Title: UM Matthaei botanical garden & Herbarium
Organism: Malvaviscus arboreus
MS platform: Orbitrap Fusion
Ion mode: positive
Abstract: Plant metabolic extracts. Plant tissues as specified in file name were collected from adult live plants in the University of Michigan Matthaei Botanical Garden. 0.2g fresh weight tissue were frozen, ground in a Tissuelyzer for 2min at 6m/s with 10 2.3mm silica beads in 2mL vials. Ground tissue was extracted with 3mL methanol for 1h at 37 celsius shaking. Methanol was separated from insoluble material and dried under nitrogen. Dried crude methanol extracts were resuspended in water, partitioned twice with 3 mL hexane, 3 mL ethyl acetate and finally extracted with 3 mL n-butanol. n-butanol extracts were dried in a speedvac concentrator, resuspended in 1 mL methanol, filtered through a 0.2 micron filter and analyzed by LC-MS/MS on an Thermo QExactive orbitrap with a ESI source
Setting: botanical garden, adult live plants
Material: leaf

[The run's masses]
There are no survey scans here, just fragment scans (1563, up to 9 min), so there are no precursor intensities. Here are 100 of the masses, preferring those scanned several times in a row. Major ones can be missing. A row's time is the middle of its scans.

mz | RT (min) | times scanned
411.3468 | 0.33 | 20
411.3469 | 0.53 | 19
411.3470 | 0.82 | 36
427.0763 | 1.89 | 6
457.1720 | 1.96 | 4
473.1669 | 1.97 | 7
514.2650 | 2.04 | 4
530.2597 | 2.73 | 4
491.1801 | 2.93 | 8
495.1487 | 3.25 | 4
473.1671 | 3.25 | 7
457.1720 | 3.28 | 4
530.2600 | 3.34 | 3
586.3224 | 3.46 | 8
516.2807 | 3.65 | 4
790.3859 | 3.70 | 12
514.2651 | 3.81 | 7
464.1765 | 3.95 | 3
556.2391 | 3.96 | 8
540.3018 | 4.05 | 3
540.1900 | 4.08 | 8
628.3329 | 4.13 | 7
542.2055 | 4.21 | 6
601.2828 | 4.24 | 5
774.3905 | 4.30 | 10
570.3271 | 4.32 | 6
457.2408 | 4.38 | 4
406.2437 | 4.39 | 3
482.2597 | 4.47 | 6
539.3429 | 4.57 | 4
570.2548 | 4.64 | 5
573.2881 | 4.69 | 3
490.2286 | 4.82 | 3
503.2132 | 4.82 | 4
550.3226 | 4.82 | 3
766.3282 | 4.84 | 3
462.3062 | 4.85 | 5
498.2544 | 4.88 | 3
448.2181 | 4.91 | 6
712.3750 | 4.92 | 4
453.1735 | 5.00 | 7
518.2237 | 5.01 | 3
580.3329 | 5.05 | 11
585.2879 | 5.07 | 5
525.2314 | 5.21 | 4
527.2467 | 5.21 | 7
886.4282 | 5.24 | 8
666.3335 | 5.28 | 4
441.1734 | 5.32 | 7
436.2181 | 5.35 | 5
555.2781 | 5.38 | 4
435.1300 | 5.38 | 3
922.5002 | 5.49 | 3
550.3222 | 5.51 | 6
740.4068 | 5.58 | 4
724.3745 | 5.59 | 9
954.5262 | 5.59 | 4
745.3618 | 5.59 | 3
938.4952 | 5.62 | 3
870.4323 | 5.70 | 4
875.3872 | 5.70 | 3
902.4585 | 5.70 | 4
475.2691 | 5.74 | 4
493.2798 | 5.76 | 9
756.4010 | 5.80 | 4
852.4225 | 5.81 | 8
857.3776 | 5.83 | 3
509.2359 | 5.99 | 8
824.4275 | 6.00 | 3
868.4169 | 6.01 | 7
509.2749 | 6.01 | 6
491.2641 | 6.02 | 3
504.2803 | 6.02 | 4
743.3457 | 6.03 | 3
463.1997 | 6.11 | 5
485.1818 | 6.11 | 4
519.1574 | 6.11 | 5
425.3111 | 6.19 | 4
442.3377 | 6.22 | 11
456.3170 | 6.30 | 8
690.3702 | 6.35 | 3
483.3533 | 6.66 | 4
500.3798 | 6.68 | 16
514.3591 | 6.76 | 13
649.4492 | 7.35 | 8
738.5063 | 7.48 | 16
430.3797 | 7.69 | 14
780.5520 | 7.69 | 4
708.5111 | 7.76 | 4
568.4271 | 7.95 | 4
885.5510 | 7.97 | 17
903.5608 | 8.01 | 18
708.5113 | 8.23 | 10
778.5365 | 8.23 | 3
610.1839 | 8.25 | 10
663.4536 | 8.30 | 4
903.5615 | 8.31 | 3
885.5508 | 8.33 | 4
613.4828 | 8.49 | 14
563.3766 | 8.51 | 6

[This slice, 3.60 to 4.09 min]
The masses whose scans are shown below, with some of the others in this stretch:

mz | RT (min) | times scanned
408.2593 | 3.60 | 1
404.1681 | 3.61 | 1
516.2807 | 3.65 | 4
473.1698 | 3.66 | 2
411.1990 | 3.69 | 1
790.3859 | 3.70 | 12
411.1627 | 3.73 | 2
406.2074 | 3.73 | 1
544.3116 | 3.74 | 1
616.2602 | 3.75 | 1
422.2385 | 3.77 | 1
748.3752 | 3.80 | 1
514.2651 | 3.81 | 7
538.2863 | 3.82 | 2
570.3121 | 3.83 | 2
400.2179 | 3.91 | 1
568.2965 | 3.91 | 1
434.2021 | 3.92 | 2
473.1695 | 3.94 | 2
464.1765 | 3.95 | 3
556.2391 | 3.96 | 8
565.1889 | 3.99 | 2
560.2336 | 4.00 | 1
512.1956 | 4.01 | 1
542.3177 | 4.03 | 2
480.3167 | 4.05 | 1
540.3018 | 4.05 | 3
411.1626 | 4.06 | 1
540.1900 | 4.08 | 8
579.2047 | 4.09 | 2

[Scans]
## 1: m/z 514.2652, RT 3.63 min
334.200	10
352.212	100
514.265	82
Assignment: Likely formula C25H39NO10 ([M+H]+, ion C25H40NO10+).
Peak assignments:
  m/z 334.200 C19H28NO4+
  m/z 352.212 C19H30NO5+
  m/z 514.265 C25H40NO10+ precursor

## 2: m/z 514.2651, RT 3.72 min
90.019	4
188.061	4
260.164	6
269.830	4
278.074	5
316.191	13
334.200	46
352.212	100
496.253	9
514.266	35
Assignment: The ion is C25H40NO10+.
Peak assignments:
  m/z 90.019 C2H4NO3+
  m/z 260.164 C16H22NO2+
  m/z 316.191 C19H26NO3+
  m/z 334.200 C19H28NO4+
  m/z 352.212 C19H30NO5+
  m/z 496.253 C25H38NO9+ loss of H2O
  m/z 514.266 C25H40NO10+ precursor

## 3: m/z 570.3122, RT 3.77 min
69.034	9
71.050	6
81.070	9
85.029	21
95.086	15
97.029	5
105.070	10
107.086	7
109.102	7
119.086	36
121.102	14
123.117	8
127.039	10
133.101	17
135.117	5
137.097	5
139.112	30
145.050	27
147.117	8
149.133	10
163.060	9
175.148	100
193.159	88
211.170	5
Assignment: Likely formula C25H44O13 ([M+NH4]+, ion C25H48NO13+).
Peak assignments:
  m/z 69.034 C4H5O+
  m/z 71.050 C4H7O+
  m/z 81.070 C6H9+
  m/z 85.029 C4H5O2+
  m/z 95.086 C7H11+
  m/z 97.029 C5H5O2+
  m/z 105.070 C8H9+
  m/z 107.086 C8H11+
  m/z 109.102 C8H13+
  m/z 119.086 C9H11+
  m/z 121.102 C9H13+
  m/z 123.117 C9H15+
  m/z 127.039 C6H7O3+
  m/z 133.101 C10H13+
  m/z 135.117 C10H15+
  m/z 137.097 C9H13O+
  m/z 139.112 C9H15O+
  m/z 145.050 C6H9O4+
  m/z 147.117 C11H15+
  m/z 149.133 C11H17+
  m/z 163.060 C6H11O5+
  m/z 175.148 C13H19+
  m/z 193.159 C13H21O+
  m/z 211.170 C13H23O2+

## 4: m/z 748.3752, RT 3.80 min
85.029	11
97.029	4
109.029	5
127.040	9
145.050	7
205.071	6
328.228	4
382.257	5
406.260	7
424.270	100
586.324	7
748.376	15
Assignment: Tentative composition C35H58NO16+.
Peak assignments:
  m/z 85.029 C4H5O2+
  m/z 97.029 C5H5O2+
  m/z 109.029 C6H5O2+
  m/z 127.040 C6H7O3+
  m/z 145.050 C6H9O4+
  m/z 205.071 C8H13O6+
  m/z 328.228 C21H30NO2+
  m/z 406.260 C23H36NO5+
  m/z 424.270 C23H38NO6+
  m/z 586.324 C29H48NO11+
  m/z 748.376 C35H58NO16+ precursor

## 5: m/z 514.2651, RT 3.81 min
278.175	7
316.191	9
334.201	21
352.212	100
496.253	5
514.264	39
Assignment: The ion is C25H40NO10+.
Peak assignments:
  m/z 278.175 C16H24NO3+
  m/z 316.191 C19H26NO3+
  m/z 334.201 C19H28NO4+
  m/z 352.212 C19H30NO5+
  m/z 496.253 C25H38NO9+ loss of H2O
  m/z 514.264 C25H40NO10+ precursor

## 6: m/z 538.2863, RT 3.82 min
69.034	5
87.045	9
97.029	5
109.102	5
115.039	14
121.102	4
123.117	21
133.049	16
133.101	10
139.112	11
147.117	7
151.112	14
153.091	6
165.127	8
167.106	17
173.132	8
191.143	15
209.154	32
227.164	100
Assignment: Likely formula C24H40O12 ([M+NH4]+, ion C24H44NO12+).
Peak assignments:
  m/z 69.034 C4H5O+
  m/z 87.045 C4H7O2+
  m/z 97.029 C5H5O2+
  m/z 109.102 C8H13+
  m/z 115.039 C5H7O3+
  m/z 121.102 C9H13+
  m/z 123.117 C9H15+
  m/z 133.049 C5H9O4+
  m/z 133.101 C10H13+
  m/z 139.112 C9H15O+
  m/z 147.117 C11H15+
  m/z 151.112 C10H15O+
  m/z 153.091 C9H13O2+
  m/z 165.127 C11H17O+
  m/z 167.106 C10H15O2+
  m/z 173.132 C13H17+
  m/z 191.143 C13H19O+
  m/z 209.154 C13H21O2+
  m/z 227.164 C13H23O3+

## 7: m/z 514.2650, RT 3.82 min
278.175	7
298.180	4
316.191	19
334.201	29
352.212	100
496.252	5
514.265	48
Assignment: The ion is C25H40NO10+.
Peak assignments:
  m/z 278.175 C16H24NO3+
  m/z 316.191 C19H26NO3+
  m/z 334.201 C19H28NO4+
  m/z 352.212 C19H30NO5+
  m/z 496.252 C25H38NO9+ loss of H2O
  m/z 514.265 C25H40NO10+ precursor

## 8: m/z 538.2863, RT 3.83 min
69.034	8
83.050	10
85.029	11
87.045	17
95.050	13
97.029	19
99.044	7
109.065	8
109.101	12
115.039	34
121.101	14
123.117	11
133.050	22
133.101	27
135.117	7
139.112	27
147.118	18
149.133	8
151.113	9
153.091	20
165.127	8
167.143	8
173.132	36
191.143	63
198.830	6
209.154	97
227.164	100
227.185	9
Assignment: Likely formula C24H40O12 ([M+NH4]+, ion C24H44NO12+).
Peak assignments:
  m/z 69.034 C4H5O+
  m/z 83.050 C5H7O+
  m/z 85.029 C4H5O2+
  m/z 87.045 C4H7O2+
  m/z 95.050 C6H7O+
  m/z 97.029 C5H5O2+
  m/z 99.044 C5H7O2+
  m/z 109.065 C7H9O+
  m/z 109.101 C8H13+
  m/z 115.039 C5H7O3+
  m/z 121.101 C9H13+
  m/z 123.117 C9H15+
  m/z 133.050 C5H9O4+
  m/z 133.101 C10H13+
  m/z 135.117 C10H15+
  m/z 139.112 C9H15O+
  m/z 147.118 C11H15+
  m/z 149.133 C11H17+
  m/z 151.113 C10H15O+
  m/z 153.091 C9H13O2+
  m/z 165.127 C11H17O+
  m/z 167.143 C11H19O+
  m/z 173.132 C13H17+
  m/z 191.143 C13H19O+
  m/z 209.154 C13H21O2+
  m/z 227.164 C13H23O3+

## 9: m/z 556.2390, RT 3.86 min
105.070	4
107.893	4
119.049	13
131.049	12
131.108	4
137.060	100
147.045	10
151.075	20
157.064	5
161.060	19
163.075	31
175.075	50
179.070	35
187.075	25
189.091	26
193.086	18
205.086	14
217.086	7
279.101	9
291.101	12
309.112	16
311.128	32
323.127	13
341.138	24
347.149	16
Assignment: COc1cc(C(O)C2COC(c3ccc(OC4OC(CO)C(O)C(O)C4O)c(OC)c3)C2CO)ccc1O or a close isomer (C26H34O12, [M+NH4]+). Likely class: Lignan glycosides.
Candidates for C26H34O12 [M+NH4]+, with the chance of each:
  olivil 4-O-glucopyranoside, COc1cc(CC2(O)COC(c3ccc(OC4OC(CO)C(O)C(O)C4O)c(OC)c3)C2CO)ccc1O: 0.08
  COc1cc(C(O)C2COC(c3ccc(OC4OC(CO)C(O)C(O)C4O)c(OC)c3)C2CO)ccc1O: 0.08
  Olivil 4'-O-glucoside, COc1cc(C2OCC(O)(Cc3ccc(OC4OC(CO)C(O)C(O)C4O)c(OC)c3)C2CO)ccc1O: 0.06
  COc1cc2c(cc1O)CC(O)(CO)C(CO)C2c1ccc(OC2OC(CO)C(O)C(O)C2O)c(OC)c1: 0.05
  Tanegoside (Not validated), COc1cc(C2OCC(C(OC3OC(CO)C(O)C(O)C3O)c3ccc(O)c(OC)c3)C2CO)ccc1O: 0.04
  none of these: 0.69
Peak assignments:
  m/z 105.070 C8H9+
  m/z 119.049 C8H7O+
  m/z 131.049 C9H7O+
  m/z 137.060 C8H9O2+
  m/z 147.045 C9H7O2+
  m/z 151.075 C9H11O2+
  m/z 157.064 C11H9O+
  m/z 161.060 C10H9O2+
  m/z 163.075 C10H11O2+
  m/z 175.075 C11H11O2+
  m/z 179.070 C10H11O3+
  m/z 187.075 C12H11O2+
  m/z 189.091 C12H13O2+
  m/z 193.086 C11H13O3+
  m/z 205.086 C12H13O3+
  m/z 217.086 C13H13O3+
  m/z 279.101 C18H15O3+
  m/z 291.101 C19H15O3+
  m/z 347.149 C19H23O6+

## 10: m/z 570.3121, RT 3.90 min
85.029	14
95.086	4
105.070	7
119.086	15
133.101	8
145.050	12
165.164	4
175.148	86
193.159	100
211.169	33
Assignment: Likely formula C25H44O13 ([M+NH4]+, ion C25H48NO13+).
Peak assignments:
  m/z 85.029 C4H5O2+
  m/z 95.086 C7H11+
  m/z 105.070 C8H9+
  m/z 119.086 C9H11+
  m/z 133.101 C10H13+
  m/z 145.050 C6H9O4+
  m/z 165.164 C12H21+
  m/z 175.148 C13H19+
  m/z 193.159 C13H21O+
  m/z 211.169 C13H23O2+

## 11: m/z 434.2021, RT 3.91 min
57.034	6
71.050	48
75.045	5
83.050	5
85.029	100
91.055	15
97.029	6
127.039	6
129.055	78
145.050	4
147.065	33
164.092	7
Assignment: Likely formula C19H28O10 ([M+NH4]+, ion C19H32NO10+). Likely class: Organooxygen compounds.
Candidates for C19H28O10 [M+NH4]+, with the chance of each:
  hydrangeifolin I, CC1OC(OCC2OC(OCc3ccccc3)C(O)C(O)C2O)C(O)C(O)C1O: 0.15
  CC1OC(OC2C(OCc3ccccc3)OC(CO)C(O)C2O)C(O)C(O)C1O: 0.12
  none of these: 0.73
Peak assignments:
  m/z 57.034 C3H5O+
  m/z 71.050 C4H7O+
  m/z 75.045 C3H7O2+
  m/z 83.050 C5H7O+
  m/z 85.029 C4H5O2+
  m/z 91.055 C7H7+
  m/z 97.029 C5H5O2+
  m/z 127.039 C6H7O3+
  m/z 129.055 C6H9O3+
  m/z 145.050 C6H9O4+
  m/z 147.065 C6H11O4+
  m/z 164.092 C6H14NO4+

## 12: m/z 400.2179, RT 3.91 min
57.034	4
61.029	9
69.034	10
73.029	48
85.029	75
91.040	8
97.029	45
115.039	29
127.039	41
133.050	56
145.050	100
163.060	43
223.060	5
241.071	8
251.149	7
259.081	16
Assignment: Likely formula C16H30O10 ([M+NH4]+, ion C16H34NO10+). Likely class: Fatty Acyls.
Candidates for C16H30O10 [M+NH4]+, with the chance of each:
  CC(C)CCOC1OC(COC2OCC(O)C(O)C2O)C(O)C(O)C1O: 0.10
  CCCCCOC1OC(COC2OCC(O)C(O)C2O)C(O)C(O)C1O (in silico): 0.08
  none of these: 0.82
Peak assignments:
  m/z 57.034 C3H5O+
  m/z 61.029 C2H5O2+
  m/z 69.034 C4H5O+
  m/z 73.029 C3H5O2+
  m/z 85.029 C4H5O2+
  m/z 91.040 C3H7O3+
  m/z 97.029 C5H5O2+
  m/z 115.039 C5H7O3+
  m/z 127.039 C6H7O3+
  m/z 133.050 C5H9O4+
  m/z 145.050 C6H9O4+
  m/z 163.060 C6H11O5+
  m/z 251.149 C11H23O6+

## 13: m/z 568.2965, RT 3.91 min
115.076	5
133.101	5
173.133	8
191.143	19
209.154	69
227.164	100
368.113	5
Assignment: Likely formula C25H42O13 ([M+NH4]+, ion C25H46NO13+).
Peak assignments:
  m/z 115.076 C6H11O2+
  m/z 133.101 C10H13+
  m/z 173.133 C13H17+
  m/z 191.143 C13H19O+
  m/z 209.154 C13H21O2+
  m/z 227.164 C13H23O3+

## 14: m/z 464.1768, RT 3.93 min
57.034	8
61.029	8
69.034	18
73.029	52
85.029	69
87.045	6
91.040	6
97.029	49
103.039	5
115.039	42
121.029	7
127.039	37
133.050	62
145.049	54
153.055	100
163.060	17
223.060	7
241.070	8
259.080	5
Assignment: Gaultherin, C19H26O12, [M+NH4]+, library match (level 2). SMILES COC(=O)c1ccccc1OC1OC(COC2OCC(O)C(O)C2O)C(O)C(O)C1O No standard was run, so an isomer is possible. (Organooxygen compounds).
Peak assignments:
  m/z 57.034 C3H5O+
  m/z 61.029 C2H5O2+
  m/z 69.034 C4H5O+
  m/z 73.029 C3H5O2+
  m/z 85.029 C4H5O2+
  m/z 87.045 C4H7O2+
  m/z 91.040 C3H7O3+
  m/z 97.029 C5H5O2+
  m/z 115.039 C5H7O3+
  m/z 121.029 C7H5O2+
  m/z 127.039 C6H7O3+
  m/z 133.050 C5H9O4+
  m/z 145.049 C6H9O4+
  m/z 153.055 C8H9O3+
  m/z 163.060 C6H11O5+
  m/z 223.060 C11H11O5+
  m/z 241.070 C11H13O6+

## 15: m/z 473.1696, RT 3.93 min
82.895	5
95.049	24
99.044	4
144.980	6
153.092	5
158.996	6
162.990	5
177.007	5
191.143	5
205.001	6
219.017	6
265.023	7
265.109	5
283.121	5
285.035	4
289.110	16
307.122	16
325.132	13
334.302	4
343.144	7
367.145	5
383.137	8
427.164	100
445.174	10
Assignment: Mass differences fit CO to 445.174, CH2O2 to 427.164. Low-mass fragments fit 95.049 C6H7O+. Tentative formulas, best first: C19H29N4O8S+ 0.19.

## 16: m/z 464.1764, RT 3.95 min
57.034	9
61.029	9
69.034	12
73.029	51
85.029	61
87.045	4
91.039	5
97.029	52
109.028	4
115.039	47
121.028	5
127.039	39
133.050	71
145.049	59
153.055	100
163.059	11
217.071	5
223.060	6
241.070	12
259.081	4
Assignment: Neutral formula C19H26O12 ([M+NH4]+); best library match Gaultherin, SMILES COC(=O)c1ccccc1OC1OC(COC2OCC(O)C(O)C2O)C(O)C(O)C1O. Stereochemistry is not determined.
Peak assignments:
  m/z 57.034 C3H5O+
  m/z 61.029 C2H5O2+
  m/z 69.034 C4H5O+
  m/z 73.029 C3H5O2+
  m/z 85.029 C4H5O2+
  m/z 87.045 C4H7O2+
  m/z 91.039 C3H7O3+
  m/z 97.029 C5H5O2+
  m/z 109.028 C6H5O2+
  m/z 115.039 C5H7O3+
  m/z 121.028 C7H5O2+
  m/z 127.039 C6H7O3+
  m/z 133.050 C5H9O4+
  m/z 145.049 C6H9O4+
  m/z 153.055 C8H9O3+
  m/z 163.059 C6H11O5+
  m/z 217.071 C9H13O6+
  m/z 223.060 C11H11O5+
  m/z 241.070 C11H13O6+
  m/z 259.081 C11H15O7+

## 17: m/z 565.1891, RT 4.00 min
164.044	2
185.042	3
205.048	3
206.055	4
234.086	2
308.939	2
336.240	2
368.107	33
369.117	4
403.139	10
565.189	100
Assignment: Likely formula C25H34O13 ([M+Na]+, ion C25H34NaO13+).
Candidates for C25H34O13 [M+Na]+, with the chance of each:
  COc1cc(C(O)C(CO)Oc2c(O)cc(CCCO)cc2OC2OC(CO)C(O)C(O)C2O)ccc1O: 0.13
  none of these: 0.87
Peak assignments:
  m/z 185.042 C6H10NaO5+
  m/z 205.048 C9H10NaO4+
  m/z 206.055 C9H11NaO4+•
  m/z 368.107 C15H21NaO9+•
  m/z 403.139 C21H23O8+
  m/z 565.189 C25H34NaO13+ precursor

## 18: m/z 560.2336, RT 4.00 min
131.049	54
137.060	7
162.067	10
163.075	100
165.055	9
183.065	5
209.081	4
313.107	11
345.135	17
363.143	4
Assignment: Appears at about the same time as scan 17, and together they fit one molecule, C25H34O13, as [M+Na]+ there and [M+NH4]+ here. The ion is then C25H38NO13+.
Peak assignments:
  m/z 131.049 C9H7O+
  m/z 137.060 C8H9O2+
  m/z 163.075 C10H11O2+
  m/z 165.055 C9H9O3+
  m/z 183.065 C9H11O4+
  m/z 209.081 C11H13O4+
  m/z 363.143 C19H23O7+

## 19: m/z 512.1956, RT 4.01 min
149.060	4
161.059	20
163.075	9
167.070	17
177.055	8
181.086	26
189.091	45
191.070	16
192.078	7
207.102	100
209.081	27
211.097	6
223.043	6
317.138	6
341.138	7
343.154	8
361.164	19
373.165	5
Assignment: Tentative composition C24H34NO9S+.
Peak assignments:
  m/z 149.060 C9H9O2+
  m/z 161.059 C10H9O2+
  m/z 163.075 C10H11O2+
  m/z 167.070 C9H11O3+
  m/z 177.055 C10H9O3+
  m/z 181.086 C10H13O3+
  m/z 189.091 C12H13O2+
  m/z 191.070 C11H11O3+
  m/z 207.102 C12H15O3+
  m/z 209.081 C11H13O4+
  m/z 211.097 C11H15O4+
  m/z 223.043 C11H11O3S+
  m/z 317.138 C18H21O5+
  m/z 341.138 C20H21O5+
  m/z 343.154 C20H23O5+
  m/z 361.164 C20H25O6+
  m/z 373.165 C21H25O6+

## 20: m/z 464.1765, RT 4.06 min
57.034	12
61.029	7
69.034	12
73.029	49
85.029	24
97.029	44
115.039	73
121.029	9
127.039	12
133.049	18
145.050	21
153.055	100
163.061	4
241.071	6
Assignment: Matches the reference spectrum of Gaultherin. Formula C19H26O12, ion [M+NH4]+, structure c1(C(=O)OC)ccccc1OC1OC(COC2OCC(O)C(O)C2O)C(O)C(O)C1O. A positional isomer or stereoisomer could give the same spectrum.
Peak assignments:
  m/z 57.034 C3H5O+
  m/z 61.029 C2H5O2+
  m/z 69.034 C4H5O+
  m/z 73.029 C3H5O2+
  m/z 85.029 C4H5O2+
  m/z 97.029 C5H5O2+
  m/z 115.039 C5H7O3+
  m/z 121.029 C7H5O2+
  m/z 127.039 C6H7O3+
  m/z 133.049 C5H9O4+
  m/z 145.050 C6H9O4+
  m/z 153.055 C8H9O3+
  m/z 163.061 C6H11O5+
  m/z 241.071 C11H13O6+

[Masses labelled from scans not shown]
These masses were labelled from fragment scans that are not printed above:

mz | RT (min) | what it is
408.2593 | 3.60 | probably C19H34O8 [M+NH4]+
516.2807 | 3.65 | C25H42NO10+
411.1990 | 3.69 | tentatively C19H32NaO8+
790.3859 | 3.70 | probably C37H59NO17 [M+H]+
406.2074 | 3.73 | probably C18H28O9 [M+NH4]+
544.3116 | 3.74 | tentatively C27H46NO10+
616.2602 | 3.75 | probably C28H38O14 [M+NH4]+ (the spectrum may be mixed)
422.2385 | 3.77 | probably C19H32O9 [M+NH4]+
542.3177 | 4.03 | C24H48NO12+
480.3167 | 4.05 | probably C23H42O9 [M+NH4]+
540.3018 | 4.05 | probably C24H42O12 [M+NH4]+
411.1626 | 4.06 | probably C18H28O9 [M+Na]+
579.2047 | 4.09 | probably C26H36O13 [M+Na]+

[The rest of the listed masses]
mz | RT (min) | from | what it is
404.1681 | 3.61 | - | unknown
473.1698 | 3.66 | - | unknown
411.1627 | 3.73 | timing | probably [M+Na]+ of the molecule that gives 406.2074 (C18H28O9)
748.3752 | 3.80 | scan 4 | tentatively C35H58NO16+
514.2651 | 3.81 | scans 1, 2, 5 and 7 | probably C25H39NO10 [M+H]+
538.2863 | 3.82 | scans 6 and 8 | probably C24H40O12 [M+NH4]+
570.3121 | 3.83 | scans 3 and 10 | probably C25H44O13 [M+NH4]+
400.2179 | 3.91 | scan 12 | probably C16H30O10 [M+NH4]+
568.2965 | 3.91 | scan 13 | probably C25H42O13 [M+NH4]+
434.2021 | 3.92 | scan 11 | probably C19H28O10 [M+NH4]+
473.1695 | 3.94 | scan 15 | unknown
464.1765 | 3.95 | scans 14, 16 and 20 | putatively Gaultherin or an isomer, C19H26O12 [M+NH4]+
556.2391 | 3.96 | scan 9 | COc1cc(C(O)C2COC(c3ccc(OC4OC(CO)C(O)C(O)C4O)c(OC)c3)C2CO)ccc1O or an isomer, C26H34O12 [M+NH4]+
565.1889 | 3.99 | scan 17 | probably C25H34O13 [M+Na]+
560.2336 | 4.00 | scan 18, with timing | probably [M+NH4]+ of the molecule that gives 565.1889 (C25H34O13)
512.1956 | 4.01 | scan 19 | tentatively C24H34NO9S+
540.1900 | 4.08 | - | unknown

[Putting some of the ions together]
- At 3.73 min, 2 masses probably come from one molecule, C18H28O9: 406.2074 [M+NH4]+ and 411.1627 [M+Na]+.
- At 3.99 min, 2 masses probably come from one molecule, C25H34O13: 565.1889 [M+Na]+ and 560.2336 [M+NH4]+.